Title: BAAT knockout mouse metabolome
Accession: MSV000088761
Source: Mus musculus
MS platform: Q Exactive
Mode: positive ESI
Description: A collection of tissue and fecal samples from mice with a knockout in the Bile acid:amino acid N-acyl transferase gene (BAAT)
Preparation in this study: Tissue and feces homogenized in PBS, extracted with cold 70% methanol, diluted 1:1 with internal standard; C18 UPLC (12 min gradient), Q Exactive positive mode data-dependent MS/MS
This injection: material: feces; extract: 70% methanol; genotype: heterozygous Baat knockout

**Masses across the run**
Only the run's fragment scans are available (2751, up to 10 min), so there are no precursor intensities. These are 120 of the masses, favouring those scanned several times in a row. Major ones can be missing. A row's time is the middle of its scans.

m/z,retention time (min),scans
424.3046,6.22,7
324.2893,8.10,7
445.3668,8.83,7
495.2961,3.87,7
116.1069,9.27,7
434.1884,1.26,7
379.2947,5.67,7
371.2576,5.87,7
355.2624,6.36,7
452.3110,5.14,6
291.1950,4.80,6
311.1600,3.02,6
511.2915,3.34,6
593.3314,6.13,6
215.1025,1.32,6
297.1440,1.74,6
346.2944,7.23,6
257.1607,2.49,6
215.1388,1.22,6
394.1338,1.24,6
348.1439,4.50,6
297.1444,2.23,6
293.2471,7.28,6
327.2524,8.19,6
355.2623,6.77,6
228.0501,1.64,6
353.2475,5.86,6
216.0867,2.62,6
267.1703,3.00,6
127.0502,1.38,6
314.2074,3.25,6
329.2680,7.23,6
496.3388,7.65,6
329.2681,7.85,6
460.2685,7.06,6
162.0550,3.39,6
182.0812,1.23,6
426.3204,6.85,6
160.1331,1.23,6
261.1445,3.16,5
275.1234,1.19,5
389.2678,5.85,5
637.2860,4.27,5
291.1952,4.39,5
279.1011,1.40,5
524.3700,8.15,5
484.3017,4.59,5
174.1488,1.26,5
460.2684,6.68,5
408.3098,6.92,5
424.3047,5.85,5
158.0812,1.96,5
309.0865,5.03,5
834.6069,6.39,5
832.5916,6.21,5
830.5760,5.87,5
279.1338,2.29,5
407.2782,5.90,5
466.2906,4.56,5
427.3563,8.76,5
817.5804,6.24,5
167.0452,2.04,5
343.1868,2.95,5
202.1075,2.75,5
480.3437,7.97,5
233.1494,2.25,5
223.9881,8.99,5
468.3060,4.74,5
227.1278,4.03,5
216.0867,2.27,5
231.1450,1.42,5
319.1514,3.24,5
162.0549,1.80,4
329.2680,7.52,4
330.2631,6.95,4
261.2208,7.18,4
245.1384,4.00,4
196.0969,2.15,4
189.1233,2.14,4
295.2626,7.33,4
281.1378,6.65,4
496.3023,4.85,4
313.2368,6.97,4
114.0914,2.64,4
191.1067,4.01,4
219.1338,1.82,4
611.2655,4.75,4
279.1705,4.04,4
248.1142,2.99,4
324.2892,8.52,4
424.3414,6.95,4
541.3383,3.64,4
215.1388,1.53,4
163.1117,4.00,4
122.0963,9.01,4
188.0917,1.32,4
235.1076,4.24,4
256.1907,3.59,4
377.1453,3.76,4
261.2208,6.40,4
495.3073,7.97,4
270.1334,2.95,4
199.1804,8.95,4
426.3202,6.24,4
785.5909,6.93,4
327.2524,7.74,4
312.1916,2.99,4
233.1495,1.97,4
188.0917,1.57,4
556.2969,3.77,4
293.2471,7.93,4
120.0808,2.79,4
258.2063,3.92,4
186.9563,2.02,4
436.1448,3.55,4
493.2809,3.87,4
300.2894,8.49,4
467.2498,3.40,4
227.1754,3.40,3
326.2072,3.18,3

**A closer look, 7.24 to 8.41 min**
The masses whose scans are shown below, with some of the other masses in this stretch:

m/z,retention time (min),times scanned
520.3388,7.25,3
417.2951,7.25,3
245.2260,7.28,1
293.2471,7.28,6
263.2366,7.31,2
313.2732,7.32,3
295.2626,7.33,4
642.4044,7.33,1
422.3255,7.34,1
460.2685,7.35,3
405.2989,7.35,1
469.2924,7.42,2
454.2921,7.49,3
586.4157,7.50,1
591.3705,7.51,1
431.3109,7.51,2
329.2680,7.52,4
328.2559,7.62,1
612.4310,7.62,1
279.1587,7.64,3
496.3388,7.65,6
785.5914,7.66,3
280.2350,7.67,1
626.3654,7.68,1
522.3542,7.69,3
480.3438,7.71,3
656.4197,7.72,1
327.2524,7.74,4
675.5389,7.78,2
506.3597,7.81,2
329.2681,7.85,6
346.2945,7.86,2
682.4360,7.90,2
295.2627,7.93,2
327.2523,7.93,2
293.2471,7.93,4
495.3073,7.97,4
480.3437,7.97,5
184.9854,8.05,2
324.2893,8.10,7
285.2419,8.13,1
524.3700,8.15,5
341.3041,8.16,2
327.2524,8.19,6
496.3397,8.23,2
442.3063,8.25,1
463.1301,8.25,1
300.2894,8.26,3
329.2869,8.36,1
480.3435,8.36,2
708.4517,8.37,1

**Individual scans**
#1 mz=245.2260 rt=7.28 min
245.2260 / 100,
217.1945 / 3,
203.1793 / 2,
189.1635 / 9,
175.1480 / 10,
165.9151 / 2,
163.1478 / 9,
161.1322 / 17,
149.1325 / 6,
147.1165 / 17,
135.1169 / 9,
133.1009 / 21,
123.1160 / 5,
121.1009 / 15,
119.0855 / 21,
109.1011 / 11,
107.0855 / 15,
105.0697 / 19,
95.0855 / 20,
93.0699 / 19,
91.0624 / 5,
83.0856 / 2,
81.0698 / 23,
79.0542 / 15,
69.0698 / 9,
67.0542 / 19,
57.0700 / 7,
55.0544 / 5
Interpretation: The ion is C18H29+. Confidence 1.00.
Assigned peaks:
  55.0544 C4H7+
  57.0700 C4H9+
  67.0542 C5H7+
  69.0698 C5H9+
  79.0542 C6H7+
  81.0698 C6H9+
  83.0856 C6H11+
  93.0699 C7H9+
  95.0855 C7H11+
  105.0697 C8H9+
  107.0855 C8H11+
  109.1011 C8H13+
  119.0855 C9H11+
  121.1009 C9H13+
  123.1160 C9H15+
  133.1009 C10H13+
  135.1169 C10H15+
  147.1165 C11H15+ (loss of C7H14)
  149.1325 C11H17+ (loss of C7H12)
  161.1322 C12H17+ (loss of C6H12)
  163.1478 C12H19+ (loss of C6H10)
  175.1480 C13H19+ (loss of C5H10)
  189.1635 C14H21+ (loss of C4H8)
  203.1793 C15H23+ (loss of C3H6)
  217.1945 C16H25+ (loss of C2H4)
  245.2260 C18H29+ precursor

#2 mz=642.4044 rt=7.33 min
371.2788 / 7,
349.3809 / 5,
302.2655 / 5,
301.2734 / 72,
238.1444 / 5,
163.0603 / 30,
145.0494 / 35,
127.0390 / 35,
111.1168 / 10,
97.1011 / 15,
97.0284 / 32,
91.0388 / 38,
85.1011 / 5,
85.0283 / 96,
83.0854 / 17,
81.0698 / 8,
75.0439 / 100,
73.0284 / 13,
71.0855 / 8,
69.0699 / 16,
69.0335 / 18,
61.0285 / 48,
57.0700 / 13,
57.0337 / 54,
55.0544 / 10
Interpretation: Likely formula C30H56O13 ([M+NH4]+, ion C30H60NO13+). Confidence 0.99.
Assigned peaks:
  55.0544 C4H7+
  57.0337 C3H5O+
  57.0700 C4H9+
  61.0285 C2H5O2+
  69.0335 C4H5O+
  69.0699 C5H9+
  71.0855 C5H11+
  73.0284 C3H5O2+
  75.0439 C3H7O2+
  81.0698 C6H9+
  83.0854 C6H11+
  85.0283 C4H5O2+
  85.1011 C6H13+
  91.0388 C3H7O3+
  97.0284 C5H5O2+
  97.1011 C7H13+
  111.1168 C8H15+
  127.0390 C6H7O3+
  145.0494 C6H9O4+
  163.0603 C6H11O5+
  238.1444 C13H20NO3+
  301.2734 C18H37O3+
  371.2788 C21H39O5+

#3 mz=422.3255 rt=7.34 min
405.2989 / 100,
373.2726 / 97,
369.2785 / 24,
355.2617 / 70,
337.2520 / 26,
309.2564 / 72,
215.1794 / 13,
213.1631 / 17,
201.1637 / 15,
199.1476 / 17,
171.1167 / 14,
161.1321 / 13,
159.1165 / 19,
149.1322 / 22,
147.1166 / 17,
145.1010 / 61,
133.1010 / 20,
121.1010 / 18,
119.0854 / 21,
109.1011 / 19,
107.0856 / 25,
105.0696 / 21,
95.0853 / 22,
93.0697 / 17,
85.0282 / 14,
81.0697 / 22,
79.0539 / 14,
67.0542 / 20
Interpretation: Likely methyl (3alpha)-3-hydroxy-12-oxocholan-24-oate, COC(=O)CCC(C)C1CCC2C3CCC4CC(O)CCC4(C)C3CC(=O)C12C or a close isomer (C25H40O4, [M+NH4]+). Confidence 0.88.
Assigned peaks:
  67.0542 C5H7+
  79.0539 C6H7+
  81.0697 C6H9+
  85.0282 C4H5O2+
  93.0697 C7H9+
  95.0853 C7H11+
  105.0696 C8H9+
  107.0856 C8H11+
  109.1011 C8H13+
  119.0854 C9H11+
  121.1010 C9H13+
  133.1010 C10H13+
  145.1010 C11H13+
  147.1166 C11H15+
  149.1322 C11H17+
  159.1165 C12H15+
  161.1321 C12H17+
  171.1167 C13H15+
  199.1476 C15H19+
  201.1637 C15H21+
  213.1631 C16H21+
  215.1794 C16H23+
  309.2564 C23H33+
  337.2520 C24H33O+
  355.2617 C24H35O2+
  369.2785 C25H37O2+ (loss of 2 H2O + NH3)
  373.2726 C24H37O3+
  405.2989 C25H41O4+ (loss of NH3)
Chance of each structure for C25H40O4 [M+NH4]+:
  methyl (3alpha)-3-hydroxy-12-oxocholan-24-oate, COC(=O)CCC(C)C1CCC2C3CCC4CC(O)CCC4(C)C3CC(=O)C12C, p=34%
  COC1CCC2(C)C(CCC3C2CC(=O)C2(C)C(C(C)CCC(=O)O)CCC32)C1, p=9%
  COC(=O)CCC(C)C1CCC2C3CCC4CCCCC4(C)C3C(O)C(=O)C12C, p=3%
  not listed, p=54%

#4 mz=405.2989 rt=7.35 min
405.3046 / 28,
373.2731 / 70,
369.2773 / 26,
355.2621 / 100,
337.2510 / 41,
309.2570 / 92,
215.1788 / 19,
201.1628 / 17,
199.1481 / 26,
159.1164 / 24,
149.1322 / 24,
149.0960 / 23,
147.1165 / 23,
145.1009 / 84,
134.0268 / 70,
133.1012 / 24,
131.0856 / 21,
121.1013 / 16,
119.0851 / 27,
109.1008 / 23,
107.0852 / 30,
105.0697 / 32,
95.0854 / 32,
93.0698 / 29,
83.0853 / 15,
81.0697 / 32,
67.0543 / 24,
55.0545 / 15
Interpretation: Appears at about the same time as scan 3, and together they fit one molecule, C25H40O4, as [M+NH4]+ there and [M+H]+ here. Tentative: methyl (3alpha)-3-hydroxy-12-oxocholan-24-oate (C25H40O4, [M+H]+), COC(=O)CCC(C)C1CCC2C3CCC4CC(O)CCC4(C)C3CC(=O)C12C, or a close isomer. (Lipids and lipid-like molecules > Steroids and steroid derivatives).
Assigned peaks:
  81.0697 C6H9+
  93.0698 C7H9+
  95.0854 C7H11+
  105.0697 C8H9+
  107.0852 C8H11+
  109.1008 C8H13+
  119.0851 C9H11+
  121.1013 C9H13+
  131.0856 C10H11+
  133.1012 C10H13+
  145.1009 C11H13+
  147.1165 C11H15+
  149.1322 C11H17+
  159.1164 C12H15+
  199.1481 C15H19+
  201.1628 C15H21+
  215.1788 C16H23+
  309.2570 C23H33+
  337.2510 C24H33O+
  355.2621 C24H35O2+
  369.2773 C25H37O2+ (loss of 2 H2O)
  373.2731 C24H37O3+ (loss of CH4O)

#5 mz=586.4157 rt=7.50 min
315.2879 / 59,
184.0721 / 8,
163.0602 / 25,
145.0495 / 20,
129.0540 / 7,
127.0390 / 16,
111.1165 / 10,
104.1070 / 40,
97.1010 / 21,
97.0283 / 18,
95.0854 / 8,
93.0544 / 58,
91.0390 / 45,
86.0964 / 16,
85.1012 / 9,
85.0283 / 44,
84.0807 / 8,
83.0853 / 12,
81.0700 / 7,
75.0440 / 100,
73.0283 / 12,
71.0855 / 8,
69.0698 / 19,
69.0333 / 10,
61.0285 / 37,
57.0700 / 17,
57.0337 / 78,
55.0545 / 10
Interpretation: Tentative composition C28H60NO11+. Confidence 0.69.
Assigned peaks:
  55.0545 C4H7+
  57.0337 C3H5O+
  57.0700 C4H9+
  61.0285 C2H5O2+
  69.0333 C4H5O+
  69.0698 C5H9+
  71.0855 C5H11+
  73.0283 C3H5O2+
  75.0440 C3H7O2+
  81.0700 C6H9+
  83.0853 C6H11+
  85.0283 C4H5O2+
  85.1012 C6H13+
  91.0390 C3H7O3+
  93.0544 C3H9O3+
  95.0854 C7H11+
  97.0283 C5H5O2+
  97.1010 C7H13+
  111.1165 C8H15+
  127.0390 C6H7O3+
  129.0540 C6H9O3+
  145.0495 C6H9O4+
  163.0602 C6H11O5+
  315.2879 C19H39O3+

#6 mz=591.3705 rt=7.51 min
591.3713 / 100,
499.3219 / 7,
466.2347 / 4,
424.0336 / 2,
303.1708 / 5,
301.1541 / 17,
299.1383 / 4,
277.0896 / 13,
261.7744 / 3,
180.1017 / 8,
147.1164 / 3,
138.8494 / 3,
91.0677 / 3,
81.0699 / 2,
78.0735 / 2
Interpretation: Fragments with one fitting formula: 147.1164 C11H15+, 81.0699 C6H9+. No formula scored well. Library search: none.

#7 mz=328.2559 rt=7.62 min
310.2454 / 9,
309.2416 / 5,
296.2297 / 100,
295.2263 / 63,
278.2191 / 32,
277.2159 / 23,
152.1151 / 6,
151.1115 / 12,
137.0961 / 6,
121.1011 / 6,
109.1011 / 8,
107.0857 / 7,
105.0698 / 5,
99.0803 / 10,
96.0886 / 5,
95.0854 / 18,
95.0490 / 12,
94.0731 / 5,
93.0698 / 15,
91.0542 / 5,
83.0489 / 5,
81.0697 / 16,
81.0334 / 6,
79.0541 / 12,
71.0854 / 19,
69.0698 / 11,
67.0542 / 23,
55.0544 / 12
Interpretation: Likely formula C19H34O4 ([M+H]+, ion C19H35O4+). The selected precursor is its M+1 isotope peak. Confidence 0.89.

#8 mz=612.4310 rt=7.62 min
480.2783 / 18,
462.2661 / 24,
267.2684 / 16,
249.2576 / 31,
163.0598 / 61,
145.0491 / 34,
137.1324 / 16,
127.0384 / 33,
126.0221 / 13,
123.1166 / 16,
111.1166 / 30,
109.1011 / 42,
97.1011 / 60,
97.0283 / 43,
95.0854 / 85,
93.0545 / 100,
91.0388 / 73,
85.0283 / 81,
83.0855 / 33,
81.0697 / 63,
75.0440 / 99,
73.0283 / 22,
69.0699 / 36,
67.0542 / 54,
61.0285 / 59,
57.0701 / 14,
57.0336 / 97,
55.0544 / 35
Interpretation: Likely formula C30H58O11 ([M+NH4]+, ion C30H62NO11+). Confidence 0.81.
Assigned peaks:
  55.0544 C4H7+
  57.0336 C3H5O+
  57.0701 C4H9+
  61.0285 C2H5O2+
  67.0542 C5H7+
  69.0699 C5H9+
  73.0283 C3H5O2+
  75.0440 C3H7O2+
  81.0697 C6H9+
  83.0855 C6H11+
  85.0283 C4H5O2+
  91.0388 C3H7O3+
  93.0545 C3H9O3+
  95.0854 C7H11+
  97.0283 C5H5O2+
  97.1011 C7H13+
  109.1011 C8H13+
  111.1166 C8H15+
  123.1166 C9H15+
  127.0384 C6H7O3+
  137.1324 C10H17+
  145.0491 C6H9O4+
  163.0598 C6H11O5+
  249.2576 C18H33+
  267.2684 C18H35O+

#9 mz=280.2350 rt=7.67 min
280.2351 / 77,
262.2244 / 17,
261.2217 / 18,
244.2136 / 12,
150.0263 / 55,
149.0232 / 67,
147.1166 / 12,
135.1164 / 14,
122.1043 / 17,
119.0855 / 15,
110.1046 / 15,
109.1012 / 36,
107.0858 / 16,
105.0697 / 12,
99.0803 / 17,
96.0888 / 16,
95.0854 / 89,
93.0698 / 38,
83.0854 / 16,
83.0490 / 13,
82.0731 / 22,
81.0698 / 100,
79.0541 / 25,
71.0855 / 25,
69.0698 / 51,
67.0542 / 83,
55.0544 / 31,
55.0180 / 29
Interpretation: The ion is C18H31O2+. Confidence 0.98. Class: Fatty Acyls. The selected precursor is its M+1 isotope peak.

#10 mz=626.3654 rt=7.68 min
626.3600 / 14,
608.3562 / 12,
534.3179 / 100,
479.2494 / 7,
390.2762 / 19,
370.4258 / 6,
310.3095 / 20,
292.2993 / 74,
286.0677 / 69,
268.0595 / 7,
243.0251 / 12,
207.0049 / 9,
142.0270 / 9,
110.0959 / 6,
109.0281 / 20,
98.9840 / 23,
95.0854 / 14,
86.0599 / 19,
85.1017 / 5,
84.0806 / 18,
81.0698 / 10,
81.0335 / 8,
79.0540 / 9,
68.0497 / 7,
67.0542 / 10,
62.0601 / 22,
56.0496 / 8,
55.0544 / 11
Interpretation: Tentative composition C29H57NO11P+. Confidence 0.57.
Assigned peaks:
  55.0544 C4H7+
  56.0496 C3H6N+
  62.0601 C2H8NO+
  67.0542 C5H7+
  68.0497 C4H6N+
  79.0540 C6H7+
  81.0335 C5H5O+
  81.0698 C6H9+
  84.0806 C5H10N+
  85.1017 C6H13+
  86.0599 C4H8NO+
  95.0854 C7H11+
  98.9840 H4O4P+
  109.0281 C6H5O2+
  110.0959 C7H12N+
  142.0270 C2H9NO4P+
  207.0049 C6H8O6P+
  243.0251 C6H12O8P+
  268.0595 C15H10NO4+
  286.0677 C8H17NO8P+
  292.2993 C20H38N+
  310.3095 C20H40NO+
  390.2762 C20H41NO4P+
  534.3179 C26H49NO8P+ (loss of C3H8O3)
  608.3562 C29H55NO10P+ (loss of H2O)
  626.3600 C29H57NO11P+ precursor

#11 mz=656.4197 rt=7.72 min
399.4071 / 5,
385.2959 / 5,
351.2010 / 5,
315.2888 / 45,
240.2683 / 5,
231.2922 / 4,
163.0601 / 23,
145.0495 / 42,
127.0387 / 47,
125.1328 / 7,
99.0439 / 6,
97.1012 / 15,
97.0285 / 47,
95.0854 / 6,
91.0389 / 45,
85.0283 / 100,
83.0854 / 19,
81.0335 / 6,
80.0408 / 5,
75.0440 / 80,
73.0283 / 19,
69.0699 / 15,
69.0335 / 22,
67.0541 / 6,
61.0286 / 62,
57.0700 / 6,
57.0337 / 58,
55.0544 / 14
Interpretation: Likely formula C31H58O13 ([M+NH4]+, ion C31H62NO13+). Confidence 0.97.
Assigned peaks:
  55.0544 C4H7+
  57.0337 C3H5O+
  57.0700 C4H9+
  61.0286 C2H5O2+
  67.0541 C5H7+
  69.0335 C4H5O+
  69.0699 C5H9+
  73.0283 C3H5O2+
  75.0440 C3H7O2+
  81.0335 C5H5O+
  83.0854 C6H11+
  85.0283 C4H5O2+
  91.0389 C3H7O3+
  95.0854 C7H11+
  97.0285 C5H5O2+
  97.1012 C7H13+
  99.0439 C5H7O2+
  125.1328 C9H17+
  127.0387 C6H7O3+
  145.0495 C6H9O4+
  163.0601 C6H11O5+
  240.2683 C16H34N+
  315.2888 C19H39O3+
  351.2010 C16H31O8+
  385.2959 C22H41O5+

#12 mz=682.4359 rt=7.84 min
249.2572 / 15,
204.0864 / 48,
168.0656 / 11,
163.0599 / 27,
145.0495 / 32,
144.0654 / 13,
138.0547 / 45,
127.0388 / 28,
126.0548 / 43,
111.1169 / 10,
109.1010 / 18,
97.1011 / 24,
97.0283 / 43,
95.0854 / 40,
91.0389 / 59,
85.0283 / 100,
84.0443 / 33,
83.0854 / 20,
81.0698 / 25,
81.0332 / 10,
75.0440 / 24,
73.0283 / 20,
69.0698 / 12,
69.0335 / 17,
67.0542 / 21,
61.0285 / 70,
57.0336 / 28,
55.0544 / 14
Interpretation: Tentative composition C33H64NO13+. Confidence 0.69.
Assigned peaks:
  55.0544 C4H7+
  57.0336 C3H5O+
  61.0285 C2H5O2+
  67.0542 C5H7+
  69.0335 C4H5O+
  69.0698 C5H9+
  73.0283 C3H5O2+
  75.0440 C3H7O2+
  81.0332 C5H5O+
  81.0698 C6H9+
  83.0854 C6H11+
  84.0443 C4H6NO+
  85.0283 C4H5O2+
  91.0389 C3H7O3+
  95.0854 C7H11+
  97.0283 C5H5O2+
  97.1011 C7H13+
  109.1010 C8H13+
  111.1169 C8H15+
  126.0548 C6H8NO2+
  127.0388 C6H7O3+
  138.0547 C7H8NO2+
  144.0654 C6H10NO3+
  145.0495 C6H9O4+
  163.0599 C6H11O5+
  168.0656 C8H10NO3+
  204.0864 C8H14NO5+
  249.2572 C18H33+

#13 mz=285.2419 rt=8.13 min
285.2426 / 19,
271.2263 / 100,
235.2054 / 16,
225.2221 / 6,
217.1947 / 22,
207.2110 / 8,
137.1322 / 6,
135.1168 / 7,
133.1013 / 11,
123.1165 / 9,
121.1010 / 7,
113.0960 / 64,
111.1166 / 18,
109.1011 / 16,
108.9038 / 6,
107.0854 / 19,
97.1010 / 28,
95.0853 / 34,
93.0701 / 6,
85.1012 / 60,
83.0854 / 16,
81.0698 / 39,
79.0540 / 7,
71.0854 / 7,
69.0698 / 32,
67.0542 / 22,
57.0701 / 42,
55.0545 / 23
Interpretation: Likely formula C17H32O3 ([M+H]+, ion C17H33O3+). Confidence 0.87.
Assigned peaks:
  55.0545 C4H7+
  57.0701 C4H9+
  67.0542 C5H7+
  69.0698 C5H9+
  71.0854 C5H11+
  79.0540 C6H7+
  81.0698 C6H9+
  83.0854 C6H11+
  85.1012 C6H13+
  93.0701 C7H9+
  95.0853 C7H11+
  97.1010 C7H13+
  107.0854 C8H11+
  109.1011 C8H13+
  111.1166 C8H15+
  113.0960 C7H13O+
  121.1010 C9H13+
  123.1165 C9H15+
  133.1013 C10H13+
  135.1168 C10H15+
  137.1322 C10H17+
  207.2110 C15H27+ (loss of C2H6O3)
  217.1947 C16H25+
  235.2054 C16H27O+
  271.2263 C16H31O3+ (loss of CH2)
  285.2426 C17H33O3+ precursor
Chance of each structure for C17H32O3 [M+H]+:
  methyl 12-oxohexadecanoate, CCCCC(=O)CCCCCCCCCCC(=O)OC, p=7%
  methyl 11-oxohexadecanoate, CCCCCC(=O)CCCCCCCCCC(=O)OC, p=3%
  not listed, p=90%

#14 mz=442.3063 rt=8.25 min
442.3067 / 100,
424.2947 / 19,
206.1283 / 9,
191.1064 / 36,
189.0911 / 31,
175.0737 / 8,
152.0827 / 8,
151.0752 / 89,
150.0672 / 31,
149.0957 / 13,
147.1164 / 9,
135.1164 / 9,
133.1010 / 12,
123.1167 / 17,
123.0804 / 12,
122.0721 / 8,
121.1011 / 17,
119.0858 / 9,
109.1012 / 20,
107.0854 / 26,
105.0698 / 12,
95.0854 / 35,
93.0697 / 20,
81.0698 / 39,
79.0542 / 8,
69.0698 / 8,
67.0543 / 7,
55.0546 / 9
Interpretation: Best formula C26H39N3O3 as [M+H]+; not identified further.
Assigned peaks:
  55.0546 C4H7+
  67.0543 C5H7+
  69.0698 C5H9+
  79.0542 C6H7+
  81.0698 C6H9+
  93.0697 C7H9+
  95.0854 C7H11+
  105.0698 C8H9+
  107.0854 C8H11+
  109.1012 C8H13+
  119.0858 C9H11+
  121.1011 C9H13+
  123.0804 C8H11O+
  123.1167 C9H15+
  133.1010 C10H13+
  135.1164 C10H15+
  147.1164 C11H15+
  149.0957 C10H13O+
  150.0672 C9H10O2+•
  151.0752 C9H11O2+
  189.0911 C12H13O2+
  191.1064 C12H15O2+
  206.1283 C11H16N3O+
  424.2947 C26H38N3O2+ (loss of H2O)
  442.3067 C26H40N3O3+ precursor

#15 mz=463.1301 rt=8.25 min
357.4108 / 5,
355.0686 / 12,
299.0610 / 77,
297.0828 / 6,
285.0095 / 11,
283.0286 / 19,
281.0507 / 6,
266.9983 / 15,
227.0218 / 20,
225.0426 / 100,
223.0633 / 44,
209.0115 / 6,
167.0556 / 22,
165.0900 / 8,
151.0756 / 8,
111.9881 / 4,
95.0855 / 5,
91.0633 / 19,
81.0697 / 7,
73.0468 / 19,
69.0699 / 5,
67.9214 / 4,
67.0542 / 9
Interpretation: Likely siloxane background ion. Confidence 0.92.

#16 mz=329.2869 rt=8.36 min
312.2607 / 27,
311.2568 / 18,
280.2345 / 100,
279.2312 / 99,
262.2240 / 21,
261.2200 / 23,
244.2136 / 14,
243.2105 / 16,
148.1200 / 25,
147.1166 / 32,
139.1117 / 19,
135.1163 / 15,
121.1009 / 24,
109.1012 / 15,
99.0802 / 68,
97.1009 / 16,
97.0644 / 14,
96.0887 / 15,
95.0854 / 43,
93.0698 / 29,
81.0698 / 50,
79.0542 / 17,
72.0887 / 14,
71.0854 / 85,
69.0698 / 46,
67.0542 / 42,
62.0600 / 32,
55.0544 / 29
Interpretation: The ion is C19H38NO3+. The selected precursor is its M+1 isotope peak. Confidence 0.95.

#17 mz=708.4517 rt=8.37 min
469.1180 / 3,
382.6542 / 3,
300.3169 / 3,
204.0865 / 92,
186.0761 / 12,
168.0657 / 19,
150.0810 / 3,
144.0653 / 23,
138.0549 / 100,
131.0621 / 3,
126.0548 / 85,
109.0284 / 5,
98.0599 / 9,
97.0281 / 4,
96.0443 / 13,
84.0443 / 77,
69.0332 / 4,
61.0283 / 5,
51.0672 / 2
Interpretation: Fragments with one fitting formula: 168.0657 C8H10NO3+, 144.0653 C6H10NO3+, 138.0549 C7H8NO2+, 126.0548 C6H8NO2+, 98.0599 C5H8NO+, 96.0443 C5H6NO+, 84.0443 C4H6NO+, 61.0283 C2H5O2+. No formula scored well. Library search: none.

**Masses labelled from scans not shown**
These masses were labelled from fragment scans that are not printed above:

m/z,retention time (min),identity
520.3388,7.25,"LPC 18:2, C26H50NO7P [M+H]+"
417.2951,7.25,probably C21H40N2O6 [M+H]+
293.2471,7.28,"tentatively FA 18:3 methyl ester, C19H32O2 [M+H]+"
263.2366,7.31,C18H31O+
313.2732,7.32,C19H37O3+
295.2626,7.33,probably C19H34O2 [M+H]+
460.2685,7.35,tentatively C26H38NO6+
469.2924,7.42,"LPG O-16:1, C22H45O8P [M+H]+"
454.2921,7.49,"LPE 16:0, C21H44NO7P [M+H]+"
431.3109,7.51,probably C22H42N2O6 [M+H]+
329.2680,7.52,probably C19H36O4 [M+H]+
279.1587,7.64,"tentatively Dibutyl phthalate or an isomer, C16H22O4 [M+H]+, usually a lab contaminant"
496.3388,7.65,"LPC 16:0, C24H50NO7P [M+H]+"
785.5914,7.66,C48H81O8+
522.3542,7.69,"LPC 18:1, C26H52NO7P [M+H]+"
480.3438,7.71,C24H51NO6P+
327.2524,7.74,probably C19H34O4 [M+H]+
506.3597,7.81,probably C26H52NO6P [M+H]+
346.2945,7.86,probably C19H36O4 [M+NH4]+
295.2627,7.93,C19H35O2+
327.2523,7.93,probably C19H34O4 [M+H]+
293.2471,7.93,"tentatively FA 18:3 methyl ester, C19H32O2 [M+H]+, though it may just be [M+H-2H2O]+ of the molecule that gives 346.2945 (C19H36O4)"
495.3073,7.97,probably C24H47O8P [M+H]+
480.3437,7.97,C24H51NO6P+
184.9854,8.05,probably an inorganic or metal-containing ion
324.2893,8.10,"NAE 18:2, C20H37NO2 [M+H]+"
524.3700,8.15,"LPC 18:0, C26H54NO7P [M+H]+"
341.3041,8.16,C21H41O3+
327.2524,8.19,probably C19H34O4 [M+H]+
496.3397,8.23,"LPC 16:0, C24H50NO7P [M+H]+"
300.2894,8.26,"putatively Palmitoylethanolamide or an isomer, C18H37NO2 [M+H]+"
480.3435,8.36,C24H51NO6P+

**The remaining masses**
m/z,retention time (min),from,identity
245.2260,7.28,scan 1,C18H29+
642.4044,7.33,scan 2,probably C30H56O13 [M+NH4]+
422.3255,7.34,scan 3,"likely methyl (3alpha)-3-hydroxy-12-oxocholan-24-oate or an isomer, C25H40O4 [M+NH4]+"
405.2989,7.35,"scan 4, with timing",probably [M+H]+ of the molecule that gives 422.3255 (C25H40O4)
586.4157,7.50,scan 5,tentatively C28H60NO11+
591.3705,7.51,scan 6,not assigned
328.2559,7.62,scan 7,perhaps an isotope peak of C19H35O4+
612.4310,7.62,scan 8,probably C30H58O11 [M+NH4]+
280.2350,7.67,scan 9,perhaps an isotope peak of C18H31O2+
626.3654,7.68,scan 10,tentatively C29H57NO11P+
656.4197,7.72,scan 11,probably C31H58O13 [M+NH4]+
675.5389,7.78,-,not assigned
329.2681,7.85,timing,probably [M+H]+ of the molecule that gives 346.2945 (C19H36O4)
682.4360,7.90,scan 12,tentatively C33H64NO13+
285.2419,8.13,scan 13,probably C17H32O3 [M+H]+
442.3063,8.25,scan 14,probably C26H39N3O3 [M+H]+
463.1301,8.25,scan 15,probably a siloxane background ion
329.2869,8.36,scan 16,perhaps an isotope peak of C19H38NO3+
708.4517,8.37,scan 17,not assigned

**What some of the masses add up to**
- At 7.34 min, 2 masses probably come from one molecule, likely methyl (3alpha)-3-hydroxy-12-oxocholan-24-oate or an isomer (C25H40O4): 422.3255 [M+NH4]+ and 405.2989 [M+H]+.
- At 7.86 min, 2 masses probably come from one molecule, C19H36O4: 346.2945 [M+NH4]+ and 329.2681 [M+H]+.